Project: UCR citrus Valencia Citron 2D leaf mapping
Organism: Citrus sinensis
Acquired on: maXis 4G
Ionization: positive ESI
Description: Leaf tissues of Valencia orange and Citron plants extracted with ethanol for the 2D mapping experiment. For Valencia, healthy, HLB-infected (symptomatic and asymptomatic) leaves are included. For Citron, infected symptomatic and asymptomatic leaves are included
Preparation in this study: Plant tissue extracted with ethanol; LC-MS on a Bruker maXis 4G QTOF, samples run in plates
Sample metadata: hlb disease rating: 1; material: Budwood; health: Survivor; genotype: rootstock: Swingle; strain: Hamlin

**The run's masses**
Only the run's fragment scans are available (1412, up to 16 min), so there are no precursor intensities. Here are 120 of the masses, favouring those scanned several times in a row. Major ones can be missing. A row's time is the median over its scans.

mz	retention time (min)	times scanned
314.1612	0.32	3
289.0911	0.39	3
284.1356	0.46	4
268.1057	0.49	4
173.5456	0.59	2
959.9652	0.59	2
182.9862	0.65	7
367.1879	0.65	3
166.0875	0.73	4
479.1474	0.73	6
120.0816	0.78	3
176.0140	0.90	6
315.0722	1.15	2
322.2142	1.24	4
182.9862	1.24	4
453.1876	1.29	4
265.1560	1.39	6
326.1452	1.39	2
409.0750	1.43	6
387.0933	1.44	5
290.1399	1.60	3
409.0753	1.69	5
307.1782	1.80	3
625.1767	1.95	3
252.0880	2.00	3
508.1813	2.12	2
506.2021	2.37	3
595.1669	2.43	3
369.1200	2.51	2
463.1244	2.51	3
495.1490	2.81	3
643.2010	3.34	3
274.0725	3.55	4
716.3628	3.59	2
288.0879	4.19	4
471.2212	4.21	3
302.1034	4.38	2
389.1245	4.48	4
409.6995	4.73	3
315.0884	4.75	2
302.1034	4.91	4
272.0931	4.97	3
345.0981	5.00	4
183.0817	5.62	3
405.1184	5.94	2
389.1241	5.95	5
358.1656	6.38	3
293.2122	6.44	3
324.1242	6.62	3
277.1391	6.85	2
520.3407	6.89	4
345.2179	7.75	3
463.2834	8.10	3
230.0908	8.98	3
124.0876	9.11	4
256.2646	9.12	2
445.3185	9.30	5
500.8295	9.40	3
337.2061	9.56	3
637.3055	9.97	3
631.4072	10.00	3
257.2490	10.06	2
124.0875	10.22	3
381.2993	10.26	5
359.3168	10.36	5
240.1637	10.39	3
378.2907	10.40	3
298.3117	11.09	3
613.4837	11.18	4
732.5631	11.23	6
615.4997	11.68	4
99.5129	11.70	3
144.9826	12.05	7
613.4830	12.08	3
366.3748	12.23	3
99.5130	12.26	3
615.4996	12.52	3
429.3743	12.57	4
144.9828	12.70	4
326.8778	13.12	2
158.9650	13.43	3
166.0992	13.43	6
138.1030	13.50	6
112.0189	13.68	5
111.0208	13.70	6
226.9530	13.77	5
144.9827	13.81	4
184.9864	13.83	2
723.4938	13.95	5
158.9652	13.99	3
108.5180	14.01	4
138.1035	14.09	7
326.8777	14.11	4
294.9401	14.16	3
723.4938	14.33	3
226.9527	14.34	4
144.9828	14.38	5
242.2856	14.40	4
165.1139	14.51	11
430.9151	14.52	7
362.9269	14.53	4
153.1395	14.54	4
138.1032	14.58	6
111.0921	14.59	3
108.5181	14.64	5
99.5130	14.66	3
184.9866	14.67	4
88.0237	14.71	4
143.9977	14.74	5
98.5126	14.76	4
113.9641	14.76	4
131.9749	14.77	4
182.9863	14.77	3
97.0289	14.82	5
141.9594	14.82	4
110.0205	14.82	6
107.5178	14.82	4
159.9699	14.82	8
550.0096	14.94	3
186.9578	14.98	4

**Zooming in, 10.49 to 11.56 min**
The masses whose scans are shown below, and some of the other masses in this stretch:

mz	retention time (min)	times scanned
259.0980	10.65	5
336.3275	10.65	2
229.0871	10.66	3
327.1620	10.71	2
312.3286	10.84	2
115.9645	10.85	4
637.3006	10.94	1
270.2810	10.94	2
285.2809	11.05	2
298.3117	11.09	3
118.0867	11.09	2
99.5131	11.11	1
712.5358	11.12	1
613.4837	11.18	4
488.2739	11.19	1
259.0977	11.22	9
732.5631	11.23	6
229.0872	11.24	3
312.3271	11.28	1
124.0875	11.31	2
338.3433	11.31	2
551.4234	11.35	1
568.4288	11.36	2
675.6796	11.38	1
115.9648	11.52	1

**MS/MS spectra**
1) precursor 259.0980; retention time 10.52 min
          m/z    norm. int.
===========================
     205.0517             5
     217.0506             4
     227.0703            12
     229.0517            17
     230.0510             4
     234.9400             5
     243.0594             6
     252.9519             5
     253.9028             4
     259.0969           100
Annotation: Ion formula C15H15O4+; adduct and structure open. A better scan would help confirm this.

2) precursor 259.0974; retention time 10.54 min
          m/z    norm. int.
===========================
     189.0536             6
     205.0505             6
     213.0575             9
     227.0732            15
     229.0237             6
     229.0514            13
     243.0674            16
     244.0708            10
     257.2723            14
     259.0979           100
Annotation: Tentative composition C15H15O4+.

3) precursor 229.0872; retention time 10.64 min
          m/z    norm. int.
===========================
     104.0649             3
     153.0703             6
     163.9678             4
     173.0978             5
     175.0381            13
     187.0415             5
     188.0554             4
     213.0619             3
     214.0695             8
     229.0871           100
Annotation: Tentative composition C14H13O3+.

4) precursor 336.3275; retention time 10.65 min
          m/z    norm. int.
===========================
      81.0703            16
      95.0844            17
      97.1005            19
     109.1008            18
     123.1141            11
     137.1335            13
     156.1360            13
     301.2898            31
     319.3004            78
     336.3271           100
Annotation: Tentative composition C22H42NO+.
Peaks: 336.3271: C22H42NO+ (precursor); 319.3004: C22H39O+ loss of NH3; 301.2898: C22H37+ loss of H2O + NH3; 137.1335: C10H17+ loss of C12H25NO; 109.1008: C8H13+; 97.1005: C7H13+; 95.0844: C7H11+; 81.0703: C6H9+

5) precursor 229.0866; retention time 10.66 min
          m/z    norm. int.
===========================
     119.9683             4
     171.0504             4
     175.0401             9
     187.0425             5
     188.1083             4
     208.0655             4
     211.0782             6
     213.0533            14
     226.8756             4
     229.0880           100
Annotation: Ion formula C14H13O3+; adduct and structure open.

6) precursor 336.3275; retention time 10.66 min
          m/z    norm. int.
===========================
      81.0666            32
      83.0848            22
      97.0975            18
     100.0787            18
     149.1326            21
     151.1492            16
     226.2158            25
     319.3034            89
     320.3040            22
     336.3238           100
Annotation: Ion formula C22H42NO+; adduct and structure open. A better scan would help confirm this.

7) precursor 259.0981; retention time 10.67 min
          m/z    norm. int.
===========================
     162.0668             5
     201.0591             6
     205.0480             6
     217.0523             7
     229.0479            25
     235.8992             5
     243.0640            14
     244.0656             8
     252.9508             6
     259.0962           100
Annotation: Likely formula C15H14O4 ([M+H]+, ion C15H15O4+).

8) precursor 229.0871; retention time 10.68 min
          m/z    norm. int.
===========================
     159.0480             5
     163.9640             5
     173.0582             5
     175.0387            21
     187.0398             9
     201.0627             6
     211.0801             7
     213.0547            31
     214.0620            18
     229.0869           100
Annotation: Likely formula C14H12O3 ([M+H]+, ion C14H13O3+).
Peaks: 229.0869: C14H13O3+ (precursor); 213.0547: C13H9O3+ loss of CH4; 187.0398: C11H7O3+ loss of C3H6; 175.0387: C10H7O3+ loss of C4H6; 173.0582: C11H9O2+ loss of C3H4O
Chance of each structure: Seselin, CC1(C)C=Cc2c(ccc3ccc(=O)oc23)O1 as [M+H]+: 13%; Marmesin, CC(C)(O)C1Cc2cc3ccc(=O)oc3cc2O1 as [M+H-H2O]+: 6%; 2-prop-1-en-2-yl-2,3-dihydrofuro[2,3-g]chromen-6-one, C=C(C)C1Cc2cc3oc(=O)ccc3cc2O1 as [M+H]+: 4%; none of these: 77%

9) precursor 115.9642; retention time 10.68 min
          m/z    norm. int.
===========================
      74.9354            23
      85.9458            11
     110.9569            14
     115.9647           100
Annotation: Likely inorganic or metal-containing ion. A better scan would help confirm this.

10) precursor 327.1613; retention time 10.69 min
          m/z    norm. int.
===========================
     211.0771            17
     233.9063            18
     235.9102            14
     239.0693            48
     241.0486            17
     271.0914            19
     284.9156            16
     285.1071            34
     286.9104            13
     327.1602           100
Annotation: Ion formula C20H23O4+; adduct and structure open. A better scan would help confirm this. Much of the strong signal is not assigned to this ion.

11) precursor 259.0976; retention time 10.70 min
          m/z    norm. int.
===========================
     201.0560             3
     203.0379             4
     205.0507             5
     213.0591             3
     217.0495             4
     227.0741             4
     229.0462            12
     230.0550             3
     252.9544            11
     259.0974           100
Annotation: Tentative composition C15H15O4+.

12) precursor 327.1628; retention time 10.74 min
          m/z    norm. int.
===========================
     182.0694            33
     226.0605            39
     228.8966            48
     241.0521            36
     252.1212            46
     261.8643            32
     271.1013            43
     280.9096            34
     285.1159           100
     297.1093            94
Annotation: Mass differences fit C3H6 to 285.1159, C4H8 to 271.1013.

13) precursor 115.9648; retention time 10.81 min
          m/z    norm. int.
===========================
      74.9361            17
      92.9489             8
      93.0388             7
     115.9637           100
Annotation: Likely inorganic or metal-containing ion.

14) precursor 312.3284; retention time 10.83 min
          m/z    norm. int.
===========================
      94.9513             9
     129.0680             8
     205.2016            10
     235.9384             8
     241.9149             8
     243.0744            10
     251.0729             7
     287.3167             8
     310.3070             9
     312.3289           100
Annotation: Tentative composition C20H42NO+. A better scan would help confirm this.

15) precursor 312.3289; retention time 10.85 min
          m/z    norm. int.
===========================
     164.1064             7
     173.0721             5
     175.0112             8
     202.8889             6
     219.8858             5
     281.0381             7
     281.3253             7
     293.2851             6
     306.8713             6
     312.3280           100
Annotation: Tentative composition C20H42NO+. A better scan would help confirm this.

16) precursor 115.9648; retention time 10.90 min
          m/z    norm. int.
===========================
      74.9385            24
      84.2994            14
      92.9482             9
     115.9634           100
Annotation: Likely inorganic or metal-containing ion. A better scan would help confirm this.

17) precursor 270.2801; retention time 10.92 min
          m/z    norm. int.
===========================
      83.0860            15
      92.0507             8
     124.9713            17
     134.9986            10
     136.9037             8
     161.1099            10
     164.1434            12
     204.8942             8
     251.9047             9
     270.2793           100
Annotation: Tentative composition C17H36NO+. A better scan would help confirm this.

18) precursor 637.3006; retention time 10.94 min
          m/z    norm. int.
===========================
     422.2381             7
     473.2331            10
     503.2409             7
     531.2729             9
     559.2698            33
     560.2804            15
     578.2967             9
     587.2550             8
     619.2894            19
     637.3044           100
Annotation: Tentative composition C37H41N4O6+. A better scan would help confirm this.
Peaks: 637.3044: C37H41N4O6+ (precursor); 619.2894: C37H39N4O5+ loss of H2O; 578.2967: C36H40N3O4+ loss of CHNO2; 559.2698: C35H35N4O3+ loss of C2H6O3

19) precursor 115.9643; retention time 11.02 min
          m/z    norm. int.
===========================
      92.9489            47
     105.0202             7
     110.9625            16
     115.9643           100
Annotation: Likely inorganic or metal-containing ion. A better scan would help confirm this.

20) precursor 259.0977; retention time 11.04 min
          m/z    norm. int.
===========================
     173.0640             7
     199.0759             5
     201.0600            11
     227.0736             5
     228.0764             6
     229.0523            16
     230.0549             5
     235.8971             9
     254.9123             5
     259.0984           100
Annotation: Likely formula C15H14O4 ([M+H]+, ion C15H15O4+).

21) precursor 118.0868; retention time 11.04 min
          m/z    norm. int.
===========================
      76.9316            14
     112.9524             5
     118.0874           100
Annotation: Tentative composition C5H12NO2+.

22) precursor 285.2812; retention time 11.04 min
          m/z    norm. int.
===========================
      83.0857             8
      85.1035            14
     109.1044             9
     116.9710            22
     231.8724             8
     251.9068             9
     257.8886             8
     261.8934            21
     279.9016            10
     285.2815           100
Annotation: Low-mass fragments fit 83.0857 C6H11+.

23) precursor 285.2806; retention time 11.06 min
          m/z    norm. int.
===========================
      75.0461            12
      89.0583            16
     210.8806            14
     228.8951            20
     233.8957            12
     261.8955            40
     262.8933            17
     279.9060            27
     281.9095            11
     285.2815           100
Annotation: Unknown.

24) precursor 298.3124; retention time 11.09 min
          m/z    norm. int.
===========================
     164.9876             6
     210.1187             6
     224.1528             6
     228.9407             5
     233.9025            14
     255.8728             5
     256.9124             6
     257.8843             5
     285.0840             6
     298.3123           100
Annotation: Tentative composition C19H40NO+. A better scan would help confirm this.

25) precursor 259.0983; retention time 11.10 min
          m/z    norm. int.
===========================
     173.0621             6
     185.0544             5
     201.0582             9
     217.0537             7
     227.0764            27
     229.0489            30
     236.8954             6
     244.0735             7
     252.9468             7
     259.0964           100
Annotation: Tentative composition C15H15O4+.

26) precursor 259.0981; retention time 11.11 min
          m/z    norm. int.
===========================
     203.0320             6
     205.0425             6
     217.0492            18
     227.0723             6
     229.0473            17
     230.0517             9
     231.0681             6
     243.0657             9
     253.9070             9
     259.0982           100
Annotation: Tentative composition C15H15O4+.

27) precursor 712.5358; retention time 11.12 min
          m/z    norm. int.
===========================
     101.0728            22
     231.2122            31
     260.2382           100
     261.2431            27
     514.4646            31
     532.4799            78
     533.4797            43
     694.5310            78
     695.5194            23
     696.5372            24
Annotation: Tentatively the lipid HexCer 34:3;O3 (C40H73NO9, [M+H]+).

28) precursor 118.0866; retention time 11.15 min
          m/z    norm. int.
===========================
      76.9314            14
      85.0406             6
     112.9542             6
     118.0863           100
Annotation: Tentative composition C5H12NO2+.

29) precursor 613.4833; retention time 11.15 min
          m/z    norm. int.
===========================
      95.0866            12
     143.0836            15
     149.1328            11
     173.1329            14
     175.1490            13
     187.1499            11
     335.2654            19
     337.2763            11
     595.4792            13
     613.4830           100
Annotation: Ion formula C39H65O5+; adduct and structure open. A better scan would help confirm this.

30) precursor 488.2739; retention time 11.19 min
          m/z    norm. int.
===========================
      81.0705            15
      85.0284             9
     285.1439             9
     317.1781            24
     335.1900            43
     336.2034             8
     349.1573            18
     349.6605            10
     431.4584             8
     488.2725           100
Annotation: Low-mass fragments fit 85.0284 C4H5O2+, 81.0705 C6H9+.

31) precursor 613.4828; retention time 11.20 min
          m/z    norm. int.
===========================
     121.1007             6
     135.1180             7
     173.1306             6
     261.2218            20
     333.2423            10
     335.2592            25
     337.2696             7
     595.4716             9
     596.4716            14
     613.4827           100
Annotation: Likely formula C39H64O5 ([M+H]+, ion C39H65O5+).

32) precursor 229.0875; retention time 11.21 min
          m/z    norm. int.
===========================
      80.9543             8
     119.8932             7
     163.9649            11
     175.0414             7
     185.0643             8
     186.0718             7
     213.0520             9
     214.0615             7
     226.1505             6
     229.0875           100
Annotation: Tentative composition C14H13O3+. A better scan would help confirm this.

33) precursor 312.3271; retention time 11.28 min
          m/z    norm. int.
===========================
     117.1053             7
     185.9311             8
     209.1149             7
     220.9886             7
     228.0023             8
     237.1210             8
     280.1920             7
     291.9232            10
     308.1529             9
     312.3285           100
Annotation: Tentative composition C20H42NO+. A better scan would help confirm this.

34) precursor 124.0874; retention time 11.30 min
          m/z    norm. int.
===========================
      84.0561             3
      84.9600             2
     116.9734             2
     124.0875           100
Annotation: Tentative composition C6H10N3+. A better scan would help confirm this.

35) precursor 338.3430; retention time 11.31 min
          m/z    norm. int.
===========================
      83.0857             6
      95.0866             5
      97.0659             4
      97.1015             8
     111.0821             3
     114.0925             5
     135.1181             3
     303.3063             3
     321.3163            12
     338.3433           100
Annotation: Likely formula C22H43NO ([M+H]+, ion C22H44NO+).
Peaks: 338.3433: C22H44NO+ (precursor); 321.3163: C22H41O+ loss of NH3; 303.3063: C22H39+ loss of H2O + NH3; 135.1181: C10H15+; 114.0925: C6H12NO+; 97.1015: C7H13+; 97.0659: C6H9O+; 95.0866: C7H11+; 83.0857: C6H11+

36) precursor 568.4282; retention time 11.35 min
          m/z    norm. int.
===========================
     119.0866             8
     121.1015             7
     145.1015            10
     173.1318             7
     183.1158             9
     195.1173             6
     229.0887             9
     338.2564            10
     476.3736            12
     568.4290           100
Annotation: Low-mass fragments fit 145.1015 C11H13+, 121.1015 C9H13+.

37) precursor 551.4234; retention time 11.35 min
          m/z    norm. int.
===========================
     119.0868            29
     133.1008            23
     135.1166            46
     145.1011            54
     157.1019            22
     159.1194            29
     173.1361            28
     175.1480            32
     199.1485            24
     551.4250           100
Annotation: Tentative composition C40H55O+. Class: Prenol lipids.
Peaks: 551.4250: C40H55O+ (precursor); 199.1485: C15H19+; 175.1480: C13H19+; 157.1019: C12H13+; 145.1011: C11H13+; 135.1166: C10H15+; 133.1008: C10H13+; 119.0868: C9H11+

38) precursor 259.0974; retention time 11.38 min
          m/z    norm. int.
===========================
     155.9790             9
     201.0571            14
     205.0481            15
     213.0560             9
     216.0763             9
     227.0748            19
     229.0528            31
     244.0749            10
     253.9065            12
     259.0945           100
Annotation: Tentative composition C15H15O4+.

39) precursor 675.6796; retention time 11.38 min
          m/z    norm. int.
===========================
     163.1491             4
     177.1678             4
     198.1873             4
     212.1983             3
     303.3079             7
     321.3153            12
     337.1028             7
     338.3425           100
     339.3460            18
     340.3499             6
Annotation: Appears at about the same time as scan 35, and the two masses fit one molecule, C22H43NO, as [M+H]+ there and [2M+H]+ here. From this scan alone: Possibly a dimer of the ion at 338.3425. Tentative formulas, best first: C44H87N2O2+ 0.13.

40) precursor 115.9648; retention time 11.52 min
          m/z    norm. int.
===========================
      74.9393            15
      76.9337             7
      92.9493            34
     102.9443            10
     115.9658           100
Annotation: Likely inorganic or metal-containing ion.

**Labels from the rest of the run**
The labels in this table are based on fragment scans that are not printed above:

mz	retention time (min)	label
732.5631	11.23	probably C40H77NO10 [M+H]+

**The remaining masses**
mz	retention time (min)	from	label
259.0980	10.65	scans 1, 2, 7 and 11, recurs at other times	probably C15H14O4 [M+H]+ (perhaps background, or a peak's tail)
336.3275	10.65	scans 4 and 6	tentatively C22H42NO+
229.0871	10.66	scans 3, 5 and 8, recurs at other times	probably C14H12O3 [M+H]+ (perhaps background, or a peak's tail)
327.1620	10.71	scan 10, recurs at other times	probably C20H23O4+ (the spectrum may be mixed) (perhaps background, or a peak's tail)
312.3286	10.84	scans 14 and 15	tentatively C20H42NO+
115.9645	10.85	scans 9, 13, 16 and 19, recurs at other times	probably an inorganic or metal-containing ion (perhaps background, or a peak's tail)
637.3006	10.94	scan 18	tentatively C37H41N4O6+
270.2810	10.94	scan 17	tentatively C17H36NO+
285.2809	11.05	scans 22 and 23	no label
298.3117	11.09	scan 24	tentatively C19H40NO+
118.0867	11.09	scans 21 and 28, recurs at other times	tentatively C5H12NO2+ (perhaps background, or a peak's tail)
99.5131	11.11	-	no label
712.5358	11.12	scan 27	tentatively HexCer 34:3;O3, C40H73NO9 [M+H]+
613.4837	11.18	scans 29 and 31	probably C39H64O5 [M+H]+
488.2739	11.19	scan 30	no label
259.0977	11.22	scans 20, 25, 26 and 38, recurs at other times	probably C15H14O4 [M+H]+ (perhaps background, or a peak's tail)
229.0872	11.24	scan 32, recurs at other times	tentatively C14H13O3+ (perhaps background, or a peak's tail)
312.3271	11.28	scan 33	tentatively C20H42NO+
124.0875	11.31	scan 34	tentatively C6H10N3+
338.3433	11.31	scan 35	probably C22H43NO [M+H]+
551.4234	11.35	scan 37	tentatively C40H55O+
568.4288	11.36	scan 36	no label
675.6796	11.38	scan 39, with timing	probably [2M+H]+ of the molecule that gives 338.3433 (C22H43NO)
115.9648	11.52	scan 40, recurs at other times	probably an inorganic or metal-containing ion (perhaps background, or a peak's tail)

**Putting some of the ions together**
- At 11.31 min, 2 masses probably come from one molecule, C22H43NO: 338.3433 [M+H]+ and 675.6796 [2M+H]+.